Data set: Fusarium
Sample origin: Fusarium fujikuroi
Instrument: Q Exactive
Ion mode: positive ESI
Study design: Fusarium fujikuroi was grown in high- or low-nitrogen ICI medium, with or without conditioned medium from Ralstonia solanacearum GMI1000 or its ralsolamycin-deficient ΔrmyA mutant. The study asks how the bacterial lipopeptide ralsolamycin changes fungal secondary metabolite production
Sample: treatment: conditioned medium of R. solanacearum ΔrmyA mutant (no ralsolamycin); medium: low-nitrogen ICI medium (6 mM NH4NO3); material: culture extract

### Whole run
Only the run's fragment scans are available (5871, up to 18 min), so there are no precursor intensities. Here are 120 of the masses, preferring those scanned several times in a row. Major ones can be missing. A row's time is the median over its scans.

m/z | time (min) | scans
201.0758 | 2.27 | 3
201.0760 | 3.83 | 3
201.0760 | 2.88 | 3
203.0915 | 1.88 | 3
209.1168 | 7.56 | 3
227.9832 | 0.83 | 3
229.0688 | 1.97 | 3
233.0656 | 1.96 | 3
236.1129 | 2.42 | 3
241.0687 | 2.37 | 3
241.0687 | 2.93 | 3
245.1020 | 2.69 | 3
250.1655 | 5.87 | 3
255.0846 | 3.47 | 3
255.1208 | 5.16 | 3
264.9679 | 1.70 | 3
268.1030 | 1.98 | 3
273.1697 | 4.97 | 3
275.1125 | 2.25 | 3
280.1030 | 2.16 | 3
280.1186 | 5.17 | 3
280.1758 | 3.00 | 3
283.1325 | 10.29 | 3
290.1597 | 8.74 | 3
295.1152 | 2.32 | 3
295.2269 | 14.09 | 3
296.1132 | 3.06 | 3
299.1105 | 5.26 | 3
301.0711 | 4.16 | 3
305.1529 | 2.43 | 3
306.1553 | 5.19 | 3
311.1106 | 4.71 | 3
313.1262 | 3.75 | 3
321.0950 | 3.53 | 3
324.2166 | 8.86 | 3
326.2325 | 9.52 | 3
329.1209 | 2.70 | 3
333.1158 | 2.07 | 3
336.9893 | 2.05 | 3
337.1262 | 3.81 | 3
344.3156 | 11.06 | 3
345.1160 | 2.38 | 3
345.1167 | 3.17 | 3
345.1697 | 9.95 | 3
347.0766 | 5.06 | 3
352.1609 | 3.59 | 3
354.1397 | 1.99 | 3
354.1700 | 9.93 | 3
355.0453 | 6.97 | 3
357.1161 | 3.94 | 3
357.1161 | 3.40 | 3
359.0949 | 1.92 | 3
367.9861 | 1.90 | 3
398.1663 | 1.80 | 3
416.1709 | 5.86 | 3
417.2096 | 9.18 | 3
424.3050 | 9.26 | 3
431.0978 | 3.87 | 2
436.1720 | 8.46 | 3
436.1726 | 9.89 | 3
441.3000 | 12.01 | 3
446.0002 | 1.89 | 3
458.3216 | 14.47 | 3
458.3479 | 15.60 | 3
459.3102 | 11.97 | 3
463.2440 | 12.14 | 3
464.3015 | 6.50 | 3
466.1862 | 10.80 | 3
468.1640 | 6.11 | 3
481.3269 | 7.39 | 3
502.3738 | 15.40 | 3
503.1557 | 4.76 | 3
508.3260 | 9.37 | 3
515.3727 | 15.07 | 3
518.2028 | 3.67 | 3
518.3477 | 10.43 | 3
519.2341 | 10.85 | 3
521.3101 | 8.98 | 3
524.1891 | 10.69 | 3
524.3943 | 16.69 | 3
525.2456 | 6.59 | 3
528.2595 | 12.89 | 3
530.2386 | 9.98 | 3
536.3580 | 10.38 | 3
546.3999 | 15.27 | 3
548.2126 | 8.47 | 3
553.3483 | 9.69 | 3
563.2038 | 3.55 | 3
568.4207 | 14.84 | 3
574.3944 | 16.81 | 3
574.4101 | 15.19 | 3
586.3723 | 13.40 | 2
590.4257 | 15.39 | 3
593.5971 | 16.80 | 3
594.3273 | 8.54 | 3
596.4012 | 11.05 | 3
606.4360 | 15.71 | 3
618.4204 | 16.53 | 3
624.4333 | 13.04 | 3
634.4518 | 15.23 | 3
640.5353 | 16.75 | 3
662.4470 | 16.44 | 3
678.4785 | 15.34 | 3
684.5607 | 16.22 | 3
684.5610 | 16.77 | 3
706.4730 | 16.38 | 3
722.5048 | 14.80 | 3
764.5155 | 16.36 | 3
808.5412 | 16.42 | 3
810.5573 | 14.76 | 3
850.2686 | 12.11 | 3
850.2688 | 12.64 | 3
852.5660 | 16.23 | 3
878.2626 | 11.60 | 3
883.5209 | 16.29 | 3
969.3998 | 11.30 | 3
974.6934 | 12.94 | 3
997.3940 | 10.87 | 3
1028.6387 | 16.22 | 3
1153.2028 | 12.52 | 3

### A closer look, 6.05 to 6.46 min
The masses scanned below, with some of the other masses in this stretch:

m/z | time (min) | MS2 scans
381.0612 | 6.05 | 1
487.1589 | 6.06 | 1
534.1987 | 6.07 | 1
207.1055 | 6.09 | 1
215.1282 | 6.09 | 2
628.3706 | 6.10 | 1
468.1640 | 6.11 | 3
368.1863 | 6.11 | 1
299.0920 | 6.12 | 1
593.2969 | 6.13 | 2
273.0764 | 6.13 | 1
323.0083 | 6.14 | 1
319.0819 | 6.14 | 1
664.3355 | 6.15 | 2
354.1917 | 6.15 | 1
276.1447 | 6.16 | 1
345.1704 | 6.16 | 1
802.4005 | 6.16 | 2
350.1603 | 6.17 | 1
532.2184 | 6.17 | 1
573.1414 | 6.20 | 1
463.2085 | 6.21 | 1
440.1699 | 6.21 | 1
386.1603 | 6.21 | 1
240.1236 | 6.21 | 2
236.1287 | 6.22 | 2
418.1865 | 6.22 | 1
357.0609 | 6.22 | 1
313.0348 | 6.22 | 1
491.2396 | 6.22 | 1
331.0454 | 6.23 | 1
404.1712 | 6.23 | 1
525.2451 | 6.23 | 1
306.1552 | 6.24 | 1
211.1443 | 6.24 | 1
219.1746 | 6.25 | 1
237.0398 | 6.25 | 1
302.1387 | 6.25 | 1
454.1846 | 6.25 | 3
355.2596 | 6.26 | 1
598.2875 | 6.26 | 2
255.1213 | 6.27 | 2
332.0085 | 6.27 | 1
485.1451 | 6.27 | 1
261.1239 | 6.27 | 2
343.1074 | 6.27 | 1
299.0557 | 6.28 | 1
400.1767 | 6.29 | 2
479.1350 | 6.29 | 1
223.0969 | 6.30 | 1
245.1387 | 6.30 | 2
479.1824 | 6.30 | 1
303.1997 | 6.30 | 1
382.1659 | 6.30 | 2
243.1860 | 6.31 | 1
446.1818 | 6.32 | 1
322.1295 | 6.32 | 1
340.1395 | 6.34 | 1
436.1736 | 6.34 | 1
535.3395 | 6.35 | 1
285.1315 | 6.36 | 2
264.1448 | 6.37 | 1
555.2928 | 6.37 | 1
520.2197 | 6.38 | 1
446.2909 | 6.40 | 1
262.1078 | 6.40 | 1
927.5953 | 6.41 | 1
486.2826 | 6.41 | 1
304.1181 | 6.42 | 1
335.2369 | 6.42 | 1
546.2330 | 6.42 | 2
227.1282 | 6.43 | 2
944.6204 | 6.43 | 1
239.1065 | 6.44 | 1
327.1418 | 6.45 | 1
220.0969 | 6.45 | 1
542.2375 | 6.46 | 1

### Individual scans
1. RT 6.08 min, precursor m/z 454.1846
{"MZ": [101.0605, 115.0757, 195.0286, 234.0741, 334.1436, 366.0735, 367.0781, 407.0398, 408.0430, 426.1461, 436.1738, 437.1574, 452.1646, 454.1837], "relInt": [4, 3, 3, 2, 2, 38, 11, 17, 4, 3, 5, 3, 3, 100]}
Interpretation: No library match. No confident formula. Fragments with one fitting formula: 115.0757 C6H11O2+, 101.0605 C5H9O2+.

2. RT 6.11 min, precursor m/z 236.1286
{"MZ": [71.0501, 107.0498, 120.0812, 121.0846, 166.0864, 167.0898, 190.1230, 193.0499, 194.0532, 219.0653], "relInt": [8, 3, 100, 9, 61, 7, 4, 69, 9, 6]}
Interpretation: [M+H]+ of C13H17NO3; best candidate, uncertain: Phe-C4:0, CCCC(=O)NC(Cc1ccccc1)C(=O)O. (p = 0.51). Class: Carboxylic acids and derivatives.
Annotated peaks: 71.0501 C4H7O+ | 120.0812 C8H10N+ | 166.0864 C9H12NO2+ loss of C4H6O
Candidates for C13H17NO3 [M+H]+, with the chance of each: Phe-C4:0, CCCC(=O)NC(Cc1ccccc1)C(=O)O (51%) | 2-(2-methylpropanoylamino)-3-phenylpropanoic acid, CC(C)C(=O)NC(Cc1ccccc1)C(=O)O (18%) | something else (31%)

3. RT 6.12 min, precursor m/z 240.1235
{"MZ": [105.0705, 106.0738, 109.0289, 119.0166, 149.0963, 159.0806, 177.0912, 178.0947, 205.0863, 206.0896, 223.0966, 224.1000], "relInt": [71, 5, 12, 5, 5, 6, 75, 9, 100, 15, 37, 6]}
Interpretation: C12H18NO4+; most likely C12H14O4 as [M+NH4]+. No structure assigned. (p = 0.99).
Annotated peaks: 105.0705 C8H9+ | 109.0289 C6H5O2+ | 149.0963 C10H13O+ loss of C2H5NO3 | 159.0806 C11H11O+ | 177.0912 C11H13O2+ loss of CH5NO2 | 205.0863 C12H13O3+ loss of H2O + NH3 | 223.0966 C12H15O4+ loss of NH3

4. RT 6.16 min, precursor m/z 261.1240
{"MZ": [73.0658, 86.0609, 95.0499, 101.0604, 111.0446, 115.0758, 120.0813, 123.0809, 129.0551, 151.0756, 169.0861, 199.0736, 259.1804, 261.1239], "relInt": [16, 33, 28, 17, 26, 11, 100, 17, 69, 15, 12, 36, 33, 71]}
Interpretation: C14H17N2O3+; most likely C14H16N2O3 as [M+H]+. No structure assigned. (p = 0.95). Class: Carboxylic acids and derivatives.
Annotated peaks: 73.0658 C4H9O+ | 86.0609 C4H8NO+ | 95.0499 C6H7O+ | 101.0604 C5H9O2+ | 111.0446 C6H7O2+ | 115.0758 C6H11O2+ | 120.0813 C8H10N+ | 123.0809 C8H11O+ | 129.0551 C6H9O3+ | 151.0756 C9H11O2+ | 169.0861 C9H13O3+ loss of C5H4N2 | 261.1239 C14H17N2O3+ precursor
Candidates for C14H16N2O3 [M+H]+, with the chance of each: cyclo(Phe-4-Hyp), O=C1C(Cc2ccccc2)N=C(O)C2CC(O)CN12 (11%) | cyclo(-L-Phe-D-6-Hyp), O=C1C(Cc2ccccc2)N=C(O)C2(O)CCCN12 (6%) | something else (83%)

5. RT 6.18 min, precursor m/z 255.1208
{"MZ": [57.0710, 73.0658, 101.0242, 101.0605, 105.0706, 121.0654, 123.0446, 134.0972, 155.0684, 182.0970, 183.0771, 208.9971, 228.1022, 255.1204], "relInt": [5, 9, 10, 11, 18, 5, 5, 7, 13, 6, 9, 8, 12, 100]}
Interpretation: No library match. No confident formula. Fragments with one fitting formula: 134.0972 C9H12N+, 105.0706 C8H9+, 101.0605 C5H9O2+, 101.0242 C4H5O3+, 73.0658 C4H9O+.

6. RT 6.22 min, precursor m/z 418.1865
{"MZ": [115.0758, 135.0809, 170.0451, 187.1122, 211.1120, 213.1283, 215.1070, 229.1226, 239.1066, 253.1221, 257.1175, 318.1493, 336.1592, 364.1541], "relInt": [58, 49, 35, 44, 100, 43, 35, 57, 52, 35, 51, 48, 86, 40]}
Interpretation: Probably not a sample metabolite as such: calcium adduct ion, CaC16H32N3O7+. (p = 0.59)

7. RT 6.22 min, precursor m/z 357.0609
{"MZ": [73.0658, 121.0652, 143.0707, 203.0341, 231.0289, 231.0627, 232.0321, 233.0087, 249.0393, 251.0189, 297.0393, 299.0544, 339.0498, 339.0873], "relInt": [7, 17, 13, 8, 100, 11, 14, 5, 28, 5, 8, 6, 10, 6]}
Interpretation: The ion is C18H13O8+. (p = 0.95).
Annotated peaks: 203.0341 C11H7O4+ | 231.0289 C12H7O5+ | 249.0393 C12H9O6+ | 251.0189 C11H7O7+ | 297.0393 C16H9O6+ loss of C2H4O2 | 339.0498 C18H11O7+ loss of H2O

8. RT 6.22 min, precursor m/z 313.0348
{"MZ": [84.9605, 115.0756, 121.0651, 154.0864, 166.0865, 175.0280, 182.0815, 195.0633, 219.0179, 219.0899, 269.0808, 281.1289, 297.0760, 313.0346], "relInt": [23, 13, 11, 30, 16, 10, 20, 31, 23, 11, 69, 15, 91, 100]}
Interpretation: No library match. No confident formula.

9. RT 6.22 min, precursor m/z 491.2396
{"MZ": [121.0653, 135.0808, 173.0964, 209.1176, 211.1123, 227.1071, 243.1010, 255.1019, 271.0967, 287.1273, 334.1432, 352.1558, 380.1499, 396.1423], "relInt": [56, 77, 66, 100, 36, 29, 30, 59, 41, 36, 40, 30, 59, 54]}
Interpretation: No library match. No confident formula. Fragments with one fitting formula: 135.0808 C9H11O+, 121.0653 C8H9O+.

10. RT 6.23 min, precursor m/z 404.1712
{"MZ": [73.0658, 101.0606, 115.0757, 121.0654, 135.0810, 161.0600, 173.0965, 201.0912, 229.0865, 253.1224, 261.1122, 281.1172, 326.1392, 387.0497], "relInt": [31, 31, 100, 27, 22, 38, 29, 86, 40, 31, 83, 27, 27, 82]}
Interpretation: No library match. Ranked ion formulas (unconfirmed): C21H26NO7+, score 0.41. Fragments with one fitting formula: 135.0810 C9H11O+, 121.0654 C8H9O+, 115.0757 C6H11O2+, 101.0606 C5H9O2+, 73.0658 C4H9O+.

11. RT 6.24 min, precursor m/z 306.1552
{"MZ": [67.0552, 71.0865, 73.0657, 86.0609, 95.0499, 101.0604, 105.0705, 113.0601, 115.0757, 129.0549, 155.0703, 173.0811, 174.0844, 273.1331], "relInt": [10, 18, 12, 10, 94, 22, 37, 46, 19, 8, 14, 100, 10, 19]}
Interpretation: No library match. Ranked ion formulas (unconfirmed): C13H24NO7+, score 0.77. Under C13H24NO7+: assigned product ions: 173.0811 C8H13O4+, 155.0703 C8H11O3+, 129.0549 C6H9O3+, 115.0757 C6H11O2+, 113.0601 C6H9O2+, 105.0705 C8H9+, 101.0604 C5H9O2+, 95.0499 C6H7O+, 73.0657 C4H9O+, 71.0865 C5H11+, 67.0552 C5H7+.

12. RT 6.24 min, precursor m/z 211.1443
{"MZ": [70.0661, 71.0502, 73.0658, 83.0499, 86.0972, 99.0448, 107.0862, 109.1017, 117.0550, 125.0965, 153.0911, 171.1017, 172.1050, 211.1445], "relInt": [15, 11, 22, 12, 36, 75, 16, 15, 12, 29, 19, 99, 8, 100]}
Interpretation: Ion formula probably C11H19N2O2+. This scan alone may not settle the call. (p = 0.85).
Annotated peaks: 70.0661 C4H8N+ | 71.0502 C4H7O+ | 73.0658 C4H9O+ | 83.0499 C5H7O+ | 86.0972 C5H12N+ | 99.0448 C5H7O2+ | 107.0862 C8H11+ | 109.1017 C8H13+ | 125.0965 C8H13O+ loss of C3H6N2O | 153.0911 C9H13O2+ loss of C2H6N2 | 211.1445 C11H19N2O2+ precursor

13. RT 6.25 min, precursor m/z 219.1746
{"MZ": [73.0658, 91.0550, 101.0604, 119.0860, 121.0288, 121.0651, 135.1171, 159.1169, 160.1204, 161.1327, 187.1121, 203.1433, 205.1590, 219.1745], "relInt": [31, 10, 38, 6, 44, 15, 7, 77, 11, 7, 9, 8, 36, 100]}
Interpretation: Ion formula probably C15H23O+. (p = 0.78).
Annotated peaks: 73.0658 C4H9O+ | 91.0550 C7H7+ | 119.0860 C9H11+ | 121.0651 C8H9O+ loss of C7H14 | 135.1171 C10H15+ loss of C5H8O | 159.1169 C12H15+ loss of C3H8O | 161.1327 C12H17+ loss of C3H6O | 203.1433 C14H19O+ loss of CH4 | 205.1590 C14H21O+ loss of CH2 | 219.1745 C15H23O+ precursor

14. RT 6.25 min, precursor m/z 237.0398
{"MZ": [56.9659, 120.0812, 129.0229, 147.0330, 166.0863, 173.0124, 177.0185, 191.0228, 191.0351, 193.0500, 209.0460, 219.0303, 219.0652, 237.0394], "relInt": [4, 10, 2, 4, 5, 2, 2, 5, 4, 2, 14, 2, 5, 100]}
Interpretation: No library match. No confident formula. Neutral losses: CO to 209.0460, CO2 to 193.0500, CH2O2 to 191.0351, C2H4O2 to 177.0185.

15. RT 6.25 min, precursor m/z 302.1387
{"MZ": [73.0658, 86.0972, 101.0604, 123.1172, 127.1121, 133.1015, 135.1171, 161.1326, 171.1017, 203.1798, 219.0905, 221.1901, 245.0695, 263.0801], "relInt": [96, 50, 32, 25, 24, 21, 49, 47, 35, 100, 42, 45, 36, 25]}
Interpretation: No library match. No confident formula. Fragments with one fitting formula: 161.1326 C12H17+, 135.1171 C10H15+, 133.1015 C10H13+, 127.1121 C8H15O+, 123.1172 C9H15+, 101.0604 C5H9O2+, 86.0972 C5H12N+, 73.0658 C4H9O+. Commonly read as 86.0972 (leucine or isoleucine immonium), though other structures fit.

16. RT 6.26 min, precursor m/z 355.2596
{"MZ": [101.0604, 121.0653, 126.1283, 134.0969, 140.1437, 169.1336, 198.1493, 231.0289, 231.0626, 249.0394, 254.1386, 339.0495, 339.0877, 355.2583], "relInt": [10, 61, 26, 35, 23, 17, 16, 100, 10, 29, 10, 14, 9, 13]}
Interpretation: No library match. No confident formula. Fragments with one fitting formula: 140.1437 C9H18N+, 134.0969 C9H12N+, 126.1283 C8H16N+, 121.0653 C8H9O+, 101.0604 C5H9O2+.

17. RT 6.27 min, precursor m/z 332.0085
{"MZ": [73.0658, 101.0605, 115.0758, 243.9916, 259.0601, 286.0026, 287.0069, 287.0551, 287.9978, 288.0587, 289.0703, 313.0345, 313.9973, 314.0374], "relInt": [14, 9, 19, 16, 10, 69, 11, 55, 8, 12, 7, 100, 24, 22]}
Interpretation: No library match. No confident formula. Fragments with one fitting formula: 115.0758 C6H11O2+, 101.0605 C5H9O2+, 73.0658 C4H9O+.

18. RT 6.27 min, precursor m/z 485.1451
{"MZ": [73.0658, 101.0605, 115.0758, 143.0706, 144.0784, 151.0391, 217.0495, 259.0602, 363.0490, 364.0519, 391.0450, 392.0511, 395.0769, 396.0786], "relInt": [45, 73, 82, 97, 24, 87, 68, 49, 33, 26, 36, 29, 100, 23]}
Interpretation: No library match. No confident formula. Fragments with one fitting formula: 115.0758 C6H11O2+, 101.0605 C5H9O2+.

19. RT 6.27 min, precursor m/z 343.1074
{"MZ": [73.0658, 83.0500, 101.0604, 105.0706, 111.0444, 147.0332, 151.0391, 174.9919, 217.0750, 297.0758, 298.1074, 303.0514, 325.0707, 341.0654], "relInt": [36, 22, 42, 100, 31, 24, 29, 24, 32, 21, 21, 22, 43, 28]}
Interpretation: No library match. No confident formula. Fragments with one fitting formula: 111.0444 C6H7O2+, 105.0706 C8H9+, 101.0604 C5H9O2+, 83.0500 C5H7O+, 73.0658 C4H9O+.

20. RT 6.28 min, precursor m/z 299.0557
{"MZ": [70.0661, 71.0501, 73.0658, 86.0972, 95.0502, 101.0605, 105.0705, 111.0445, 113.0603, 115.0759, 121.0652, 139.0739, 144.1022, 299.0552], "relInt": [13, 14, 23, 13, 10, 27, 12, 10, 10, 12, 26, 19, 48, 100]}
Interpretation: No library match. No confident formula. Fragments with one fitting formula: 115.0759 C6H11O2+, 113.0603 C6H9O2+, 111.0445 C6H7O2+, 101.0605 C5H9O2+, 95.0502 C6H7O+, 86.0972 C5H12N+, 73.0658 C4H9O+, 71.0501 C4H7O+, 70.0661 C4H8N+. Commonly read as 86.0972 (leucine or isoleucine immonium), 70.0661 (proline immonium), though other structures fit.

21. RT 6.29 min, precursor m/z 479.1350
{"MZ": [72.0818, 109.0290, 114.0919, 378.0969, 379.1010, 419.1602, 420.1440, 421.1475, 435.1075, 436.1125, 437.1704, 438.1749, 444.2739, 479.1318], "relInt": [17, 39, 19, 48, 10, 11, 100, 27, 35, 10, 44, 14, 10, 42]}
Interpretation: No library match. No confident formula. Fragments with one fitting formula: 114.0919 C6H12NO+, 109.0290 C6H5O2+.

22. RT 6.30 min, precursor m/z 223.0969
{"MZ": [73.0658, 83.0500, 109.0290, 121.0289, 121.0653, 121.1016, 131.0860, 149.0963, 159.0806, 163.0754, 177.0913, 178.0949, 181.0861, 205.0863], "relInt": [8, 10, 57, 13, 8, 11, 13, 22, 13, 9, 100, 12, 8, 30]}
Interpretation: The ion is C12H15O4+. (p = 1.00).
Annotated peaks: 73.0658 C4H9O+ | 83.0500 C5H7O+ | 109.0290 C6H5O2+ | 121.0289 C7H5O2+ | 121.0653 C8H9O+ | 121.1016 C9H13+ | 131.0860 C10H11+ loss of C2H4O4 | 149.0963 C10H13O+ loss of C2H2O3 | 159.0806 C11H11O+ loss of CH2O2 + H2O | 163.0754 C10H11O2+ loss of C2H4O2 | 177.0913 C11H13O2+ loss of CH2O2 | 181.0861 C10H13O3+ loss of C2H2O | 205.0863 C12H13O3+ loss of H2O

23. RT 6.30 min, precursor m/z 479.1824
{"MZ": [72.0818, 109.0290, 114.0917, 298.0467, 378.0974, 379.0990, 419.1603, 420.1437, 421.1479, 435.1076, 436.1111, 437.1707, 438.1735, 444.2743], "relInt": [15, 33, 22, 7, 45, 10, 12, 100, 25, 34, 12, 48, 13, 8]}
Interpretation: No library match. No confident formula. Fragments with one fitting formula: 114.0917 C6H12NO+, 109.0290 C6H5O2+.

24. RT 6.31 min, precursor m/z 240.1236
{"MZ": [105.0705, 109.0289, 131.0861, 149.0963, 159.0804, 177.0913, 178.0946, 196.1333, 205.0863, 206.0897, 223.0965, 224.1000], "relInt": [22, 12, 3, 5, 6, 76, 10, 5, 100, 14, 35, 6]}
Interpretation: C12H18NO4+; most likely C12H14O4 as [M+NH4]+. No structure assigned. (p = 0.98).
Annotated peaks: 105.0705 C8H9+ | 109.0289 C6H5O2+ | 149.0963 C10H13O+ loss of C2H5NO3 | 159.0804 C11H11O+ | 177.0913 C11H13O2+ loss of CH5NO2 | 196.1333 C11H18NO2+ loss of CO2 | 205.0863 C12H13O3+ loss of H2O + NH3 | 223.0965 C12H15O4+ loss of NH3

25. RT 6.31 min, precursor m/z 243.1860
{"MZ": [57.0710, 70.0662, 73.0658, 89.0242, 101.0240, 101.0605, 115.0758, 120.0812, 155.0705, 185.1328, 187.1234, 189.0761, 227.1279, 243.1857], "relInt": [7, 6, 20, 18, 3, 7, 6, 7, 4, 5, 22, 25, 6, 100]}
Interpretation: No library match. No confident formula. Neutral losses: C4H8 to 187.1234. Fragments with one fitting formula: 120.0812 C8H10N+, 70.0662 C4H8N+. Commonly read as 120.0812 (phenylalanine immonium), 70.0662 (proline immonium), though other structures fit.

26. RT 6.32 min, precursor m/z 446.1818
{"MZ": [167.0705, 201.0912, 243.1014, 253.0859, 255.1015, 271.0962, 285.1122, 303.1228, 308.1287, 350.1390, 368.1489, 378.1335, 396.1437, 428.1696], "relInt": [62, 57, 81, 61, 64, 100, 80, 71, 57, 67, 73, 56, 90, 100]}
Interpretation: Ion formula probably C23H28NO8+. (p = 0.79).
Annotated peaks: 167.0705 C9H11O3+ | 201.0912 C13H13O2+ | 243.1014 C15H15O3+ | 253.0859 C16H13O3+ | 255.1015 C16H15O3+ | 285.1122 C17H17O4+ | 303.1228 C17H19O5+ | 308.1287 C19H18NO3+ | 350.1390 C21H20NO4+ | 368.1489 C18H24O8+• | 378.1335 C22H20NO5+

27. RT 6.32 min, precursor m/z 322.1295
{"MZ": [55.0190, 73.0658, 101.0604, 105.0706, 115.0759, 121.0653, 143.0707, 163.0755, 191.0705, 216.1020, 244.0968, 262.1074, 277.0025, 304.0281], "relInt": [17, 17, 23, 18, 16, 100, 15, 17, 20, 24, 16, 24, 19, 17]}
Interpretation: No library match. Ranked ion formulas (unconfirmed): C16H20NO6+, score 0.30. Fragments with one fitting formula: 143.0707 C7H11O3+, 121.0653 C8H9O+, 115.0759 C6H11O2+, 105.0706 C8H9+, 101.0604 C5H9O2+, 73.0658 C4H9O+.

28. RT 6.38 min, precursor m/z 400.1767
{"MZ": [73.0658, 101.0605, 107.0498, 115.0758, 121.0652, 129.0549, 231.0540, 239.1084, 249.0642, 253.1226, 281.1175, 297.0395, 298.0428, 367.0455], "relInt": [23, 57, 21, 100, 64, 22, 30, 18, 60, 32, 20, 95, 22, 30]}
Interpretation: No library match. Ranked ion formulas (unconfirmed): C22H26NO6+, score 0.21. Fragments with one fitting formula: 129.0549 C6H9O3+, 121.0652 C8H9O+, 115.0758 C6H11O2+, 107.0498 C7H7O+, 101.0605 C5H9O2+, 73.0658 C4H9O+.

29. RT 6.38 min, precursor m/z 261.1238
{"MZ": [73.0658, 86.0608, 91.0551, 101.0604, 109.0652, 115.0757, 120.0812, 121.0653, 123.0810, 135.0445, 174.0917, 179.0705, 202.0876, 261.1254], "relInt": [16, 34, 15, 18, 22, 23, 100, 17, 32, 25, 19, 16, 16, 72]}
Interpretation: C14H17N2O3+; most likely C14H16N2O3 as [M+H]+. No structure assigned. (p = 0.79). Class: Carboxylic acids and derivatives.
Annotated peaks: 73.0658 C4H9O+ | 86.0608 C4H8NO+ | 91.0551 C7H7+ | 101.0604 C5H9O2+ | 109.0652 C7H9O+ | 115.0757 C6H11O2+ | 120.0812 C8H10N+ | 121.0653 C8H9O+ | 123.0810 C8H11O+ | 135.0445 C8H7O2+ | 174.0917 C11H12NO+ loss of C3H5NO2 | 179.0705 C10H11O3+ loss of C4H6N2 | 202.0876 C12H12NO2+ loss of C2H5NO | 261.1254 C14H17N2O3+ precursor
Candidates for C14H16N2O3 [M+H]+, with the chance of each: cyclo(Phe-4-Hyp), O=C1C(Cc2ccccc2)N=C(O)C2CC(O)CN12 (10%) | cyclo(-L-Phe-D-6-Hyp), O=C1C(Cc2ccccc2)N=C(O)C2(O)CCCN12 (7%) | something else (83%)

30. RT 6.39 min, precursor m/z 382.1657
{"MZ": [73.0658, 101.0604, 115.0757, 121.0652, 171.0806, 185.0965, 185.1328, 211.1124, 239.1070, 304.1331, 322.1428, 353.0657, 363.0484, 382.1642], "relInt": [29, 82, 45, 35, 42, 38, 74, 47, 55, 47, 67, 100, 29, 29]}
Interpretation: Ion formula probably C22H24NO5+. Possibly formed in the source. (p = 0.79).
Annotated peaks: 73.0658 C4H9O+ | 101.0604 C5H9O2+ | 115.0757 C6H11O2+ | 121.0652 C8H9O+ | 171.0806 C12H11O+ | 185.0965 C13H13O+ | 185.1328 C14H17+ | 211.1124 C15H15O+ | 239.1070 C16H15O2+ | 304.1331 C20H18NO2+ loss of C2H6O3 | 382.1642 C22H24NO5+ precursor

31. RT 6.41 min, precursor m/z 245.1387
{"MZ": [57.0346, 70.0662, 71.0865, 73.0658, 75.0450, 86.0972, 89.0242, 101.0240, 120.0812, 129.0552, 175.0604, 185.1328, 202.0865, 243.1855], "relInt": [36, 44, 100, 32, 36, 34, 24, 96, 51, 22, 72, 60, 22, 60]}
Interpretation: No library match. No confident formula. Fragments with one fitting formula: 129.0552 C6H9O3+, 120.0812 C8H10N+, 101.0240 C4H5O3+, 89.0242 C3H5O3+, 86.0972 C5H12N+, 75.0450 C3H7O2+, 73.0658 C4H9O+, 71.0865 C5H11+. Commonly read as 120.0812 (phenylalanine immonium), 86.0972 (leucine or isoleucine immonium), though other structures fit.

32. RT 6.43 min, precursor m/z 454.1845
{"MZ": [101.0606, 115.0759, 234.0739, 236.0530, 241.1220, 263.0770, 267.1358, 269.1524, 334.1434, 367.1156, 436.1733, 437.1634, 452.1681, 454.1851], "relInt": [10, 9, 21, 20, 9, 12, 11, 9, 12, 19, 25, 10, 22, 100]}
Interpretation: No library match. Ranked ion formulas (unconfirmed): C23H29NNaO7+, score 0.50. Fragments with one fitting formula: 115.0759 C6H11O2+, 101.0606 C5H9O2+.

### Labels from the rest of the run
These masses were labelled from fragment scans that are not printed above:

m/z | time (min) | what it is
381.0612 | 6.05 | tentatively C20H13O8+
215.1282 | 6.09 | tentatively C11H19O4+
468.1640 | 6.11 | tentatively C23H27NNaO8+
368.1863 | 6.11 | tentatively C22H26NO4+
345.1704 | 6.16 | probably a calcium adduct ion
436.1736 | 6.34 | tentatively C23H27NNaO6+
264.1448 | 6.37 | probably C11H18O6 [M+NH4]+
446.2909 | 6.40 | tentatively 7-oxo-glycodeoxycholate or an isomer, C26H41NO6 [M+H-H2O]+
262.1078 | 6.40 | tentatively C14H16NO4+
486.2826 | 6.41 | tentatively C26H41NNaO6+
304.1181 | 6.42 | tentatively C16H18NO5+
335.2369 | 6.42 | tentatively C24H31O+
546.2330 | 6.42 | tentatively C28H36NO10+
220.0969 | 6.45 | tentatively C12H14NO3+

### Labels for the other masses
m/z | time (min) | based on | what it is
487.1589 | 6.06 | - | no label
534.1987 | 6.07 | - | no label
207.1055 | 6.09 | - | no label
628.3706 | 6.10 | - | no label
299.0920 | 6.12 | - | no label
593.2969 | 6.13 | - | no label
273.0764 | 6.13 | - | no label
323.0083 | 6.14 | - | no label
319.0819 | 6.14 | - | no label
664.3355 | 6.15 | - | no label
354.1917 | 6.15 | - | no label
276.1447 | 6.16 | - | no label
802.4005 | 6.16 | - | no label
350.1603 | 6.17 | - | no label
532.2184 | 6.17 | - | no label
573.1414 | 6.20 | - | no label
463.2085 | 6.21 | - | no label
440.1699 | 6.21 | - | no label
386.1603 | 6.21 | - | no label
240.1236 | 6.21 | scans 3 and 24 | probably C12H14O4 [M+NH4]+
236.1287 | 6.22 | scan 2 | tentatively Phe-C4:0, C13H17NO3 [M+H]+
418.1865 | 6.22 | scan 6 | probably a calcium adduct ion
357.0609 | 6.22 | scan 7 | C18H13O8+
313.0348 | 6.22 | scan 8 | no label
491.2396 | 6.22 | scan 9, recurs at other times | no label (perhaps background, or a peak's tail)
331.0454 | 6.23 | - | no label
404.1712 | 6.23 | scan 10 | no label
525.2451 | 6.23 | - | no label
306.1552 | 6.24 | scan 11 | no label
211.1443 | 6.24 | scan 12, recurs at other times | tentatively C11H19N2O2+ (perhaps background, or a peak's tail)
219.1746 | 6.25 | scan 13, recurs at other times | tentatively C15H23O+ (perhaps background, or a peak's tail)
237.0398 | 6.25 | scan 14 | no label
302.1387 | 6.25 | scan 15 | no label
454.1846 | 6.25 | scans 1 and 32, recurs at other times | no label (perhaps background, or a peak's tail)
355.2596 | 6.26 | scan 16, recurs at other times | no label (perhaps background, or a peak's tail)
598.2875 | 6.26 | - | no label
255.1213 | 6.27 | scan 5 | no label
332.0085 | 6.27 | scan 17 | no label
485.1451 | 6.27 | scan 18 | no label
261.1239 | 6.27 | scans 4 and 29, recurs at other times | probably C14H16N2O3 [M+H]+ (perhaps background, or a peak's tail)
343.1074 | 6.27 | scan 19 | no label
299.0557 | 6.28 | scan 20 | no label
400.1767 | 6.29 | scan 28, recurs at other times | no label (perhaps background, or a peak's tail)
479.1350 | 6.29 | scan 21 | no label
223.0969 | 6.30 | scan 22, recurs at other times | C12H15O4+ (perhaps background, or a peak's tail)
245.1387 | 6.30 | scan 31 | no label
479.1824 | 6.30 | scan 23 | no label
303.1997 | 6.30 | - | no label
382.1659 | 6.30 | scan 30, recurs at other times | tentatively C22H24NO5+ (perhaps background, or a peak's tail)
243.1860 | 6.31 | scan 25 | no label
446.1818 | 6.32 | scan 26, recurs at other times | tentatively C23H28NO8+ (perhaps background, or a peak's tail)
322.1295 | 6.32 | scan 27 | no label
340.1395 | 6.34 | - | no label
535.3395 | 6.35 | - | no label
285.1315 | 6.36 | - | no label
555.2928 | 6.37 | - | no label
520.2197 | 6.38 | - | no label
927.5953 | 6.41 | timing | probably [2M+H]+ of the molecule that gives 446.2909 (tentatively 7-oxo-glycodeoxycholate or an isomer)
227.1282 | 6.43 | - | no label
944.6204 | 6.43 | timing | probably [2M+NH4]+ of the molecule that gives 446.2909 (tentatively 7-oxo-glycodeoxycholate or an isomer)
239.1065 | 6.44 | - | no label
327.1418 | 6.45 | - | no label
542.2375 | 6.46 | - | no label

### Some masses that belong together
- At 6.40 min, 3 masses probably come from one molecule, tentatively 7-oxo-glycodeoxycholate or an isomer (C26H41NO6): 446.2909 [M+H-H2O]+, 927.5953 [2M+H]+ and 944.6204 [2M+NH4]+.